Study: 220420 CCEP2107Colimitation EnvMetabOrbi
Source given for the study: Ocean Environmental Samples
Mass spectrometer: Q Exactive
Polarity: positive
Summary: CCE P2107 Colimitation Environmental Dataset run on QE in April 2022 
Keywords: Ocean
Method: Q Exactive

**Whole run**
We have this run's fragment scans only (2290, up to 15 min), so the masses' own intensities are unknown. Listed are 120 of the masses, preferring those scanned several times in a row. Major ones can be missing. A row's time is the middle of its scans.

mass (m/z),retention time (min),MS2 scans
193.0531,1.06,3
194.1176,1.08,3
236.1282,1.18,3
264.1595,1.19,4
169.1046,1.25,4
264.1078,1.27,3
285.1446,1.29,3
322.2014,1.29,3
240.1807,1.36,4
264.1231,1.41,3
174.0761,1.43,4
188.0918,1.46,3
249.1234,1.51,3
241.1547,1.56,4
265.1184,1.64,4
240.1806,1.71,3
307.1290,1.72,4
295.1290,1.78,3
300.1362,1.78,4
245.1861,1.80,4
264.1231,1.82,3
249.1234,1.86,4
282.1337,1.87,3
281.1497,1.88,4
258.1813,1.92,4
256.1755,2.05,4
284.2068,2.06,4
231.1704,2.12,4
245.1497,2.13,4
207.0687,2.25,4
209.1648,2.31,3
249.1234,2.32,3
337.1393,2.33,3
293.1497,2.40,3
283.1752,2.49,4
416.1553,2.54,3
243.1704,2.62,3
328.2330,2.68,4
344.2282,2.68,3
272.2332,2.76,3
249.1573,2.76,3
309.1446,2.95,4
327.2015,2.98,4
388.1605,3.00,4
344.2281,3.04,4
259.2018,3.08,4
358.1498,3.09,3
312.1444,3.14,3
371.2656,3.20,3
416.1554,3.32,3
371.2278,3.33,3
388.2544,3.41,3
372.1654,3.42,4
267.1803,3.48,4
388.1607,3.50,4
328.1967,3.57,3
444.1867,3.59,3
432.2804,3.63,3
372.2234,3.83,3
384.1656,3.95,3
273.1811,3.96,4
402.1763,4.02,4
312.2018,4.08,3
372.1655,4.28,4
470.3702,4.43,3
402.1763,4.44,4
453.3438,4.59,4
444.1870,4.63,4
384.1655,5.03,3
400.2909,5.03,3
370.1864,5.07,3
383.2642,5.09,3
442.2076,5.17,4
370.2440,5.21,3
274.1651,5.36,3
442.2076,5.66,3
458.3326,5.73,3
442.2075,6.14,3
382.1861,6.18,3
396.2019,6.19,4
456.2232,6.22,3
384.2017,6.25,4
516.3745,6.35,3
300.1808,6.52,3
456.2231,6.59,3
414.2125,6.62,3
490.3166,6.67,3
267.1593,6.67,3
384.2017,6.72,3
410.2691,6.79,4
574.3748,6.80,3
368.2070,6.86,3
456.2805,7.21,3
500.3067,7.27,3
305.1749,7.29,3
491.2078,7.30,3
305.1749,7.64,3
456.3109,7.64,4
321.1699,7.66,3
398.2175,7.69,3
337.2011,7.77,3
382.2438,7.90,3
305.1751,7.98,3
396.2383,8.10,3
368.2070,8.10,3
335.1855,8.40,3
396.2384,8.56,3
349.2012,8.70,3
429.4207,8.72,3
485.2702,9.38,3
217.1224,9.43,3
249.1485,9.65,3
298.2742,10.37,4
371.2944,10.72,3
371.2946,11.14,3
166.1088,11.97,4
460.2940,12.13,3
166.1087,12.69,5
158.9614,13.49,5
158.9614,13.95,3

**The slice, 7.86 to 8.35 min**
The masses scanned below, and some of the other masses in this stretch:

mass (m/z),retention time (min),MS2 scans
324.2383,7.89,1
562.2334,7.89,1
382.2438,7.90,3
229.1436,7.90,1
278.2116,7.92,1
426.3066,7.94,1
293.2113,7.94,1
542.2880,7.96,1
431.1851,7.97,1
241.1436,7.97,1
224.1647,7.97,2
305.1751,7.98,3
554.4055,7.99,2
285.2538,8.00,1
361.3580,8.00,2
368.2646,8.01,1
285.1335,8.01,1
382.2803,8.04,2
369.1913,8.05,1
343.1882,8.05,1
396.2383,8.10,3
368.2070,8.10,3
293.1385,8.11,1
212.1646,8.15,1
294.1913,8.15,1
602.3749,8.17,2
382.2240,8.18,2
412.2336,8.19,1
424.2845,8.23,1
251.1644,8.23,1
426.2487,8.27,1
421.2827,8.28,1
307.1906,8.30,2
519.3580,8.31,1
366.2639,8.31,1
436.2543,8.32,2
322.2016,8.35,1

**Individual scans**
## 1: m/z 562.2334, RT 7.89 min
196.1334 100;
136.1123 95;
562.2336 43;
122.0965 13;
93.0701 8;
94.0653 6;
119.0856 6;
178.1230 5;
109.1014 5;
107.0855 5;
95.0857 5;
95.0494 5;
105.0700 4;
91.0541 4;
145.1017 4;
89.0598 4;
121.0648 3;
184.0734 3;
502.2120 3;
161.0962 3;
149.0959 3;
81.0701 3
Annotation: Ranked ion formulas (unconfirmed): C21H40NO16+ 0.48. By mass alone: 136.1123 C9H14N+, 122.0965 C8H12N+, 119.0856 C9H11+, 94.0653 C6H8N+, 93.0701 C7H9+.

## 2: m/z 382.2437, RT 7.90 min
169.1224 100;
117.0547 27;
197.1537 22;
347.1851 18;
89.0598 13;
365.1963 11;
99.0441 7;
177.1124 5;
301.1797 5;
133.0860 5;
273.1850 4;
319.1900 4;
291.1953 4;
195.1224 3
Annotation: Likely formula C17H32O8 ([M+NH4]+, ion C17H36NO8+). This scan alone may not settle the call. Confidence 0.90.
Peaks:
197.1537 C12H21O2+
177.1124 C8H17O4+
169.1224 C10H17O2+
133.0860 C6H13O3+
117.0547 C5H9O3+
99.0441 C5H7O2+
89.0598 C4H9O2+

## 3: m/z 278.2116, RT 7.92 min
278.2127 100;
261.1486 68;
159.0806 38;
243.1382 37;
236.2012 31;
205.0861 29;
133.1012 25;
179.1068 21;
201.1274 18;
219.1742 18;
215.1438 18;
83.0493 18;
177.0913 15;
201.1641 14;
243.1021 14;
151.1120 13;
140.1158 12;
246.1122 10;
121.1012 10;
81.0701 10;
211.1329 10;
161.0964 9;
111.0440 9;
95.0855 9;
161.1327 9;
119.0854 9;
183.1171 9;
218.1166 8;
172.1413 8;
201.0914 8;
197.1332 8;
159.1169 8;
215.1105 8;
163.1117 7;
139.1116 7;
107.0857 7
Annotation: Composition C17H28NO2+; not identified further. This scan alone may not settle the call. Confidence 0.96.
Peaks:
278.2127 precursor
236.2012 C15H26NO+
219.1742 C15H23O+
215.1438 C15H19O+
201.1641 C15H21+
201.1274 C14H17O+
197.1332 C15H17+
183.1171 C14H15+
179.1068 C11H15O2+
177.0913 C11H13O2+
163.1117 C11H15O+
161.1327 C12H17+
161.0964 C11H13O+
159.1169 C12H15+
151.1120 C10H15O+
139.1116 C9H15O+
133.1012 C10H13+
121.1012 C9H13+
119.0854 C9H11+
111.0440 C6H7O2+
107.0857 C8H11+
95.0855 C7H11+
83.0493 C5H7O+
81.0701 C6H9+

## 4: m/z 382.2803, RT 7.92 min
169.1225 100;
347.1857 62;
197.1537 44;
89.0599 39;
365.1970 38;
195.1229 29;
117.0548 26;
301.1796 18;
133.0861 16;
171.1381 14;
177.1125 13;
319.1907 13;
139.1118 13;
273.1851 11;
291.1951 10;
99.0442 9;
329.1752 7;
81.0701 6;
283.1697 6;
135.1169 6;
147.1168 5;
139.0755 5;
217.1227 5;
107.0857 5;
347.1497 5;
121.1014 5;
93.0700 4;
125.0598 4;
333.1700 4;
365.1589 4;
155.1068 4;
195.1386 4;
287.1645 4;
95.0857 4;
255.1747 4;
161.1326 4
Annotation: Likely formula C18H36O7 ([M+NH4]+, ion C18H40NO7+). Confidence 0.84.
Peaks:
197.1537 C12H21O2+
195.1386 C12H19O2+
195.1229 C8H19O5+
177.1125 C8H17O4+
171.1381 C10H19O2+
169.1225 C10H17O2+
155.1068 C9H15O2+
147.1168 C11H15+
139.1118 C9H15O+
139.0755 C8H11O2+
135.1169 C10H15+
133.0861 C6H13O3+
125.0598 C7H9O2+
121.1014 C9H13+
117.0548 C5H9O3+
107.0857 C8H11+
99.0442 C5H7O2+
95.0857 C7H11+
93.0700 C7H9+
89.0599 C4H9O2+
81.0701 C6H9+

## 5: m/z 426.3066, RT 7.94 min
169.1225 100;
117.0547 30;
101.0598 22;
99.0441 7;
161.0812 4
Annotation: Likely formula C20H40O8 ([M+NH4]+, ion C20H44NO8+). This scan alone may not settle the call. Confidence 0.91.
Peaks:
169.1225 C10H17O2+
161.0812 C7H13O4+
117.0547 C5H9O3+
101.0598 C5H9O2+
99.0441 C5H7O2+

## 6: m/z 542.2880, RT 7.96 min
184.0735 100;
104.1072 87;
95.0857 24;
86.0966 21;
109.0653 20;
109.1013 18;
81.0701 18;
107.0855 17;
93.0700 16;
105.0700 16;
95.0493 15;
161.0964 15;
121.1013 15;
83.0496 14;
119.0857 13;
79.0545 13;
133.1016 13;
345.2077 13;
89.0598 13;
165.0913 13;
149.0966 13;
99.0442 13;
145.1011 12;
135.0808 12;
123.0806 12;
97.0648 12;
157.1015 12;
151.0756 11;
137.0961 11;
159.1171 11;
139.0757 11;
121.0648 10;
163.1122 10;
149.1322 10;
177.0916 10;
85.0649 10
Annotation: Ranked ion formulas (unconfirmed): C27H45NO8P+ 0.84. The first would be C27H44NO8P as [M+H]+. Assuming C27H45NO8P+: fragments: 184.0735 C5H15NO4P+, 177.0916 C11H13O2+, 165.0913 C10H13O2+, 163.1122 C11H15O+, 161.0964 C11H13O+, 159.1171 C12H15+, 157.1015 C12H13+, 151.0756 C9H11O2+, 149.1322 C11H17+, 149.0966 C10H13O+, 145.1011 C11H13+, 139.0757 C8H11O2+, 137.0961 C9H13O+, 135.0808 C9H11O+, 133.1016 C10H13+, 123.0806 C8H11O+, 121.1013 C9H13+, 121.0648 C8H9O+, 119.0857 C9H11+, 109.1013 C8H13+, 109.0653 C7H9O+, 107.0855 C8H11+, 105.0700 C8H9+, 104.1072 C5H14NO+, 99.0442 C5H7O2+, 97.0648 C6H9O+, 95.0857 C7H11+, 95.0493 C6H7O+, 93.0700 C7H9+, 86.0966 C5H12N+, 85.0649 C5H9O+, 83.0496 C5H7O+, 81.0701 C6H9+, 79.0545 C6H7+.

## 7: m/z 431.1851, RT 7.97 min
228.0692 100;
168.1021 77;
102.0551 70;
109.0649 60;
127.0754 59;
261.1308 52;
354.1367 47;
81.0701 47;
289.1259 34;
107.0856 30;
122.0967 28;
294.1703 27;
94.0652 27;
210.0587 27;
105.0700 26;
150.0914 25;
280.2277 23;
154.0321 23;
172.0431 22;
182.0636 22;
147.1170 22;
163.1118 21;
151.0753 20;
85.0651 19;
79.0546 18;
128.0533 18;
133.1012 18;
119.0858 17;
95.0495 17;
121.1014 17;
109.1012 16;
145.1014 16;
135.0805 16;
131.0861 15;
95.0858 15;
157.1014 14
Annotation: Tentative composition C19H31N2O7S+. Confidence 0.64.
Peaks:
354.1367 C17H24NO5S+
294.1703 C16H24NO4+
289.1259 C17H21O2S+
280.2277 C17H30NO2+
261.1308 C16H21OS+
228.0692 C10H14NO3S+
210.0587 C10H12NO2S+
182.0636 C9H12NOS+
172.0431 C7H10NO2S+
168.1021 C9H14NO2+
163.1118 C11H15O+
157.1014 C12H13+
154.0321 C7H8NOS+
151.0753 C9H11O2+
150.0914 C9H12NO+
147.1170 C11H15+
145.1014 C11H13+
135.0805 C9H11O+
133.1012 C10H13+
131.0861 C10H11+
128.0533 C6H10NS+
127.0754 C7H11O2+
122.0967 C8H12N+
121.1014 C9H13+
119.0858 C9H11+
109.1012 C8H13+
109.0649 C7H9O+
107.0856 C8H11+
105.0700 C8H9+
102.0551 C4H8NO2+
95.0858 C7H11+
95.0495 C6H7O+
94.0652 C6H8N+
85.0651 C5H9O+
81.0701 C6H9+
79.0546 C6H7+

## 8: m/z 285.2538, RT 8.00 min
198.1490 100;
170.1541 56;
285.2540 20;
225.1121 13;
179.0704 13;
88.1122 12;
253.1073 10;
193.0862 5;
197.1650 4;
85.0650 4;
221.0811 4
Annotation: Likely formula C16H32N2O2 ([M+H]+, ion C16H33N2O2+). Confidence 0.87.
Peaks:
285.2540 precursor
198.1490 C11H20NO2+
197.1650 C11H21N2O+
170.1541 C10H20NO+
88.1122 C5H14N+

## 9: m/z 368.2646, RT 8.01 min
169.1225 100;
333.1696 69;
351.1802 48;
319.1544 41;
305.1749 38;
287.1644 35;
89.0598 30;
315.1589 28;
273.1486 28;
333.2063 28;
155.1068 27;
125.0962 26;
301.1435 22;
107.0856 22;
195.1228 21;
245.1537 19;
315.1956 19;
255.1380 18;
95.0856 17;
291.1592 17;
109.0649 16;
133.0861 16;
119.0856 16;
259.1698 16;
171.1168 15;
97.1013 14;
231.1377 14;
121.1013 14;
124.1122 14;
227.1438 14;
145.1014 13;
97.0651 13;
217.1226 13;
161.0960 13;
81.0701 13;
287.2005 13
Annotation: Likely formula C17H34O7 ([M+NH4]+, ion C17H38NO7+).

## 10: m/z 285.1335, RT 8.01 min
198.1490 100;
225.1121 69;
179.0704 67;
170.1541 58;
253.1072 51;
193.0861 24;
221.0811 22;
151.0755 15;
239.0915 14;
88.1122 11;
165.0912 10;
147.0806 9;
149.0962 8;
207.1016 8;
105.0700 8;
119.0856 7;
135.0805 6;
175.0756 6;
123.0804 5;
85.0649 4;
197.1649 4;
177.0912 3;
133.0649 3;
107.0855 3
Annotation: Likely formula C14H20O6 ([M+H]+, ion C14H21O6+). Confidence 0.79.
Peaks:
253.1072 C13H17O5+
239.0915 C12H15O5+
225.1121 C12H17O4+
221.0811 C12H13O4+
207.1016 C12H15O3+
193.0861 C11H13O3+
179.0704 C10H11O3+
175.0756 C11H11O2+
165.0912 C10H13O2+
151.0755 C9H11O2+
149.0962 C10H13O+
147.0806 C10H11O+
135.0805 C9H11O+
123.0804 C8H11O+
119.0856 C9H11+
105.0700 C8H9+
85.0649 C5H9O+

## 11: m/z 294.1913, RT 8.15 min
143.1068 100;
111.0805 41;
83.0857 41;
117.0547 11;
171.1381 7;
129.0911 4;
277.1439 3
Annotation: Likely formula C13H24O6 ([M+NH4]+, ion C13H28NO6+). Confidence 0.80.
Peaks:
171.1381 C10H19O2+
143.1068 C8H15O2+
129.0911 C7H13O2+
117.0547 C5H9O3+
111.0805 C7H11O+
83.0857 C6H11+

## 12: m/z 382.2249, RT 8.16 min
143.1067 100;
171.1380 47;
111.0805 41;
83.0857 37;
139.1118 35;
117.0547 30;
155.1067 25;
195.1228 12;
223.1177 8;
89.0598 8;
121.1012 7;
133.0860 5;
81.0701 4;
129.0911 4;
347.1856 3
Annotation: Ranked ion formulas (unconfirmed): C17H36NO6S+ 0.51. Assuming C17H36NO6S+: peaks explained: 223.1177 C9H19O6+, 195.1228 C8H19O5+, 171.1380 C10H19O2+, 155.1067 C9H15O2+, 143.1067 C8H15O2+, 139.1118 C9H15O+, 133.0860 C6H13O3+, 121.1012 C9H13+, 117.0547 C5H9O3+, 111.0805 C7H11O+, 89.0598 C4H9O2+, 83.0857 C6H11+, 81.0701 C6H9+.

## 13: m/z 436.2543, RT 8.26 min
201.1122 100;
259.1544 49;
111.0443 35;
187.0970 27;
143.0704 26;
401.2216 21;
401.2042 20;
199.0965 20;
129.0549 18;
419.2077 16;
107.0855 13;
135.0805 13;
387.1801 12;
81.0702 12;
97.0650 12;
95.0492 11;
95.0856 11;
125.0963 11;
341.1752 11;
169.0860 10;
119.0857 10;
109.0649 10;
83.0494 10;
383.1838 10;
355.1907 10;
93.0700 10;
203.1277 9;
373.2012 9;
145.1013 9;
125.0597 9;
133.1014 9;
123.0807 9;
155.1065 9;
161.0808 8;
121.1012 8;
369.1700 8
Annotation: [M+NH4]+ of C20H34O9; probably (AA-BD)2 linear, O=C(O)CCCCC(=O)OCCCCOC(=O)CCCCC(=O)OCCCCO or a near isomer. Confidence 0.72.
Peaks:
259.1544 C13H23O5+
203.1277 C10H19O4+
201.1122 C10H17O4+
199.0965 C10H15O4+
187.0970 C9H15O4+
169.0860 C9H13O3+
161.0808 C7H13O4+
155.1065 C9H15O2+
145.1013 C11H13+
143.0704 C7H11O3+
135.0805 C9H11O+
133.1014 C10H13+
129.0549 C6H9O3+
125.0963 C8H13O+
125.0597 C7H9O2+
123.0807 C8H11O+
121.1012 C9H13+
119.0857 C9H11+
111.0443 C6H7O2+
109.0649 C7H9O+
107.0855 C8H11+
97.0650 C6H9O+
95.0856 C7H11+
95.0492 C6H7O+
93.0700 C7H9+
83.0494 C5H7O+
81.0702 C6H9+

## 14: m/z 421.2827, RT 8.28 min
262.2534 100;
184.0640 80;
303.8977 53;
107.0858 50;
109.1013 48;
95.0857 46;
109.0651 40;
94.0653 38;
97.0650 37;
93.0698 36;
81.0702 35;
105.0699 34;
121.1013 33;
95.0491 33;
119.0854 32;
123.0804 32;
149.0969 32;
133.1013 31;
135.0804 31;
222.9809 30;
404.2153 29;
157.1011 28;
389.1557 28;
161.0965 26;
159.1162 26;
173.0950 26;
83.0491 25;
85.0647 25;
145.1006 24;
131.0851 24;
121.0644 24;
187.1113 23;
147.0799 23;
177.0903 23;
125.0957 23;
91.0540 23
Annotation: Tentative composition C20H42N2O5P+. This scan alone may not settle the call. Confidence 0.69.
Peaks:
262.2534 C18H32N+
187.1113 C13H15O+
177.0903 C11H13O2+
161.0965 C11H13O+
159.1162 C12H15+
157.1011 C12H13+
149.0969 C10H13O+
147.0799 C10H11O+
145.1006 C11H13+
135.0804 C9H11O+
133.1013 C10H13+
131.0851 C10H11+
125.0957 C8H13O+
123.0804 C8H11O+
121.1013 C9H13+
121.0644 C8H9O+
119.0854 C9H11+
109.1013 C8H13+
109.0651 C7H9O+
107.0858 C8H11+
105.0699 C8H9+
97.0650 C6H9O+
95.0857 C7H11+
95.0491 C6H7O+
94.0653 C6H8N+
93.0698 C7H9+
91.0540 C7H7+
85.0647 C5H9O+
83.0491 C5H7O+
81.0702 C6H9+

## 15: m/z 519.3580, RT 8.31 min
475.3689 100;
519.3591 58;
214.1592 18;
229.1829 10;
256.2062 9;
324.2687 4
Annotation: Likely formula C33H46N2O3 ([M+H]+, ion C33H47N2O3+). Confidence 0.71.
Peaks:
519.3591 precursor
475.3689 C32H47N2O+
324.2687 C23H34N+
256.2062 C18H26N+
229.1829 C16H23N+•
214.1592 C15H20N+

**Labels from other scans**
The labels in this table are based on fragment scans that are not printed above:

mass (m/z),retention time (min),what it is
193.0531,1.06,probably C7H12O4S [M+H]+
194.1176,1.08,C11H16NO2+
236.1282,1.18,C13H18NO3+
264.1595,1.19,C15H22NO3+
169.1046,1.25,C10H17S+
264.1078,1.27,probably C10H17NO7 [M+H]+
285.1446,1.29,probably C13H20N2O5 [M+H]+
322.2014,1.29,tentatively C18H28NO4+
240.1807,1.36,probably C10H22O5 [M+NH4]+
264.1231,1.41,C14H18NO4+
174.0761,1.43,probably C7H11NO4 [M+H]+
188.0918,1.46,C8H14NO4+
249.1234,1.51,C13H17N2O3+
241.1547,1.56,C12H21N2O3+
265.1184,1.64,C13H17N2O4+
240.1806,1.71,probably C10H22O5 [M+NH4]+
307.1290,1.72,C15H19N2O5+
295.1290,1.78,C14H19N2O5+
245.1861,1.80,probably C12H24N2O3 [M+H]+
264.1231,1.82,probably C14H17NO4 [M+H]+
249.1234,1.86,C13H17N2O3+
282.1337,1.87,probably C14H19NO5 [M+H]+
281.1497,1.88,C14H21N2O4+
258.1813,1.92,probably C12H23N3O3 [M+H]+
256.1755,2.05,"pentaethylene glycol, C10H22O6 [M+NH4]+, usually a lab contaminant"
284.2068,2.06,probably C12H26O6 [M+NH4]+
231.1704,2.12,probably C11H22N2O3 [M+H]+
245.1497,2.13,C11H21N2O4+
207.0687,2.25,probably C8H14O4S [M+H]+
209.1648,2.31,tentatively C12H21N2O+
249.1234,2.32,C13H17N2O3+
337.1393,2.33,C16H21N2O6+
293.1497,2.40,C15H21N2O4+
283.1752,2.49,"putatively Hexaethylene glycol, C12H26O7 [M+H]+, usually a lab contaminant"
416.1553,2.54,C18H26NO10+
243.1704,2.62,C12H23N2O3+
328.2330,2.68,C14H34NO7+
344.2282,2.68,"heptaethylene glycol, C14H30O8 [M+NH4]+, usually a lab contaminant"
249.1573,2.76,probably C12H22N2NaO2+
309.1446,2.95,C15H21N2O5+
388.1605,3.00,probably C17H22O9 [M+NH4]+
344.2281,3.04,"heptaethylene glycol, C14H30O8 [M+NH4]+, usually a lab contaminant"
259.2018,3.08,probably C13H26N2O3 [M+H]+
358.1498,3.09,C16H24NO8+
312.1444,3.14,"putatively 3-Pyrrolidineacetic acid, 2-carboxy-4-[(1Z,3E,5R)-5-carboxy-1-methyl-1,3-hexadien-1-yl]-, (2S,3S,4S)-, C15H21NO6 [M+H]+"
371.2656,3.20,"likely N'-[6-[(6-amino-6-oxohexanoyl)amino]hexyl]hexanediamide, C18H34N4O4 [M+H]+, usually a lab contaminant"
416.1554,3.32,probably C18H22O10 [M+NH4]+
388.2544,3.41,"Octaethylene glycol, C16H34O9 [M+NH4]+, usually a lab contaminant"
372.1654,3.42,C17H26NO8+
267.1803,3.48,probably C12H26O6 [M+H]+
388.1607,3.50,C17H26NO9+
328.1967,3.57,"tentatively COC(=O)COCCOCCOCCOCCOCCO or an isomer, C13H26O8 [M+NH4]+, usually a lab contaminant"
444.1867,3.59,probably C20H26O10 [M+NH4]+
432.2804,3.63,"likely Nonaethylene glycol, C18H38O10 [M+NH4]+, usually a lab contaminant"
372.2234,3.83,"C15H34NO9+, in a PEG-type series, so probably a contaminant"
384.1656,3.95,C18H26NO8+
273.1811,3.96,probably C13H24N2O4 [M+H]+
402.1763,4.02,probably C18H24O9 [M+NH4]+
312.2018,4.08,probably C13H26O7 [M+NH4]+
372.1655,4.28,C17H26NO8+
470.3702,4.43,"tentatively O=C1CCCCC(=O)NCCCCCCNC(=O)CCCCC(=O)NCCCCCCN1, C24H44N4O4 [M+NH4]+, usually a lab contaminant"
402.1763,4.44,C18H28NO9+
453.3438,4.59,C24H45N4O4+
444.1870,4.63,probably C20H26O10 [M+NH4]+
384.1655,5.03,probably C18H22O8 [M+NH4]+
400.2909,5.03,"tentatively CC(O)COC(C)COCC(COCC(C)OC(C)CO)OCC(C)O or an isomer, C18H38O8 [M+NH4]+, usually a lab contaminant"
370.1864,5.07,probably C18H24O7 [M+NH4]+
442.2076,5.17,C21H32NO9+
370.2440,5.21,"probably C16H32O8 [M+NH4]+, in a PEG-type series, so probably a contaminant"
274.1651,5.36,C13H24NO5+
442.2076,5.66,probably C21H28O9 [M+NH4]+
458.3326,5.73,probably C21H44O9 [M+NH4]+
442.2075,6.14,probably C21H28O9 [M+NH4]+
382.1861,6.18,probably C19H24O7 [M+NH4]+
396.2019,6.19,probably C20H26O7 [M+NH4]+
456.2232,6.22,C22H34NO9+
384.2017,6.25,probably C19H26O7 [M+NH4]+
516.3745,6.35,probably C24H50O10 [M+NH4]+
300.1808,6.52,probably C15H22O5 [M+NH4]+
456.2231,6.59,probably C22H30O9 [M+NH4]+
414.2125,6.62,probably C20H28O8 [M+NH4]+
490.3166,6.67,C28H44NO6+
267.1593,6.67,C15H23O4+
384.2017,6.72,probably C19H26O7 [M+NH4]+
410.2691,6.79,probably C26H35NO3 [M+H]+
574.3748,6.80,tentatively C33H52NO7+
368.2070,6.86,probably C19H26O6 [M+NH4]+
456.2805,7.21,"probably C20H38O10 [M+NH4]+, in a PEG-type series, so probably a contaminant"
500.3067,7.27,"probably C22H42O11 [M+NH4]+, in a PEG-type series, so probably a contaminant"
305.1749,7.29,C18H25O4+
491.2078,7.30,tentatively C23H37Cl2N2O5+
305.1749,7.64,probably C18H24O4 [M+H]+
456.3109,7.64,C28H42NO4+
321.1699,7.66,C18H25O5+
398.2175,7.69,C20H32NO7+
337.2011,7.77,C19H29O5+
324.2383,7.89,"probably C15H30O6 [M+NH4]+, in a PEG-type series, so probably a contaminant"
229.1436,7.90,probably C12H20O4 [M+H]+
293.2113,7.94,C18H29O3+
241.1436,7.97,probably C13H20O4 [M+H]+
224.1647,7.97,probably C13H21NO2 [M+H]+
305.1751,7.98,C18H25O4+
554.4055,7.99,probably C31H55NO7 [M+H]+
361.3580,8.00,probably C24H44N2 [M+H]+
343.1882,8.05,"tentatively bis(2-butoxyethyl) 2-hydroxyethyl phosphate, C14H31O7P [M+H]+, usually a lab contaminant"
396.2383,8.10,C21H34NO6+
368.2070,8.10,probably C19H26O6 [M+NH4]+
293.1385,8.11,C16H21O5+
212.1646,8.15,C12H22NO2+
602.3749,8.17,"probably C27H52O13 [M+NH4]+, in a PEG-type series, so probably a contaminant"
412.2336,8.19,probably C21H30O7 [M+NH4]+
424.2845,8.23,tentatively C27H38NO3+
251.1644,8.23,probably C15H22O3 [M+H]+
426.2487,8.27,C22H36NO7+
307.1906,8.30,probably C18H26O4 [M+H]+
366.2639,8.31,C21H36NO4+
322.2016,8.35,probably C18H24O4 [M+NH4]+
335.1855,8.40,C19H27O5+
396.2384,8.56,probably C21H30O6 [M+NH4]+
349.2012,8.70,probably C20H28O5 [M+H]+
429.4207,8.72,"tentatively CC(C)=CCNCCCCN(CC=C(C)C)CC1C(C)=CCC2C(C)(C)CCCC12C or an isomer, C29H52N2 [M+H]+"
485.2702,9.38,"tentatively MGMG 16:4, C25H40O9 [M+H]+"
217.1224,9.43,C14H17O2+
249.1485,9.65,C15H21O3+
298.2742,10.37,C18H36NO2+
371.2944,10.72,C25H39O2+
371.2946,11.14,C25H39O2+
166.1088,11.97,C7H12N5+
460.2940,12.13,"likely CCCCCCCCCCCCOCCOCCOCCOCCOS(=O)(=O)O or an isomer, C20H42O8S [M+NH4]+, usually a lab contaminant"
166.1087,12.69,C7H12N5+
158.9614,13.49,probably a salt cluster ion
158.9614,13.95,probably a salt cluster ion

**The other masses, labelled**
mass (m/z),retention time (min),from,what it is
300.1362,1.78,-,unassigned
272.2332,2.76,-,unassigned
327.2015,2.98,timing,"probably [M+H]+ of the molecule that gives 344.2281 (heptaethylene glycol), usually a lab contaminant"
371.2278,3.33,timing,"probably [M+H]+ of the molecule that gives 388.2544 (Octaethylene glycol), usually a lab contaminant"
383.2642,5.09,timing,"probably [M+H]+ of the molecule that gives 400.2909 (tentatively CC(O)COC(C)COCC(COCC(C)OC(C)CO)OCC(C)O or an isomer), usually a lab contaminant"
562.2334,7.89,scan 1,unassigned
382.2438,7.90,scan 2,"probably C17H32O8 [M+NH4]+, in a PEG-type series, so probably a contaminant"
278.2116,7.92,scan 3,probably C17H28NO2+
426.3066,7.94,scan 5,"probably C20H40O8 [M+NH4]+, in a PEG-type series, so probably a contaminant"
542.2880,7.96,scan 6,unassigned
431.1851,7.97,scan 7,tentatively C19H31N2O7S+
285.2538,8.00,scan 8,probably C16H32N2O2 [M+H]+
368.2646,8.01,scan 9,"probably C17H34O7 [M+NH4]+, in a PEG-type series, so probably a contaminant"
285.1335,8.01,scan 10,probably C14H20O6 [M+H]+
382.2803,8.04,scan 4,"probably C18H36O7 [M+NH4]+, in a PEG-type series, so probably a contaminant"
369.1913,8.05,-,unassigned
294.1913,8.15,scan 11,"probably C13H24O6 [M+NH4]+, in a PEG-type series, so probably a contaminant"
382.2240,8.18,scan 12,unassigned
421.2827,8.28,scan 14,tentatively C20H42N2O5P+
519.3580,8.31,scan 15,probably C33H46N2O3 [M+H]+
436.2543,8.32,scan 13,"likely (AA-BD)2 linear or an isomer, C20H34O9 [M+NH4]+, usually a lab contaminant"

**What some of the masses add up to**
- At 3.04 min, 2 masses probably come from one molecule, heptaethylene glycol (C14H30O8), usually a lab contaminant: 344.2281 [M+NH4]+ and 327.2015 [M+H]+.
- At 3.41 min, 2 masses probably come from one molecule, Octaethylene glycol (C16H34O9), usually a lab contaminant: 388.2544 [M+NH4]+ and 371.2278 [M+H]+.
- At 5.03 min, 2 masses probably come from one molecule, tentatively CC(O)COC(C)COCC(COCC(C)OC(C)CO)OCC(C)O or an isomer (C18H38O8), usually a lab contaminant: 400.2909 [M+NH4]+ and 383.2642 [M+H]+.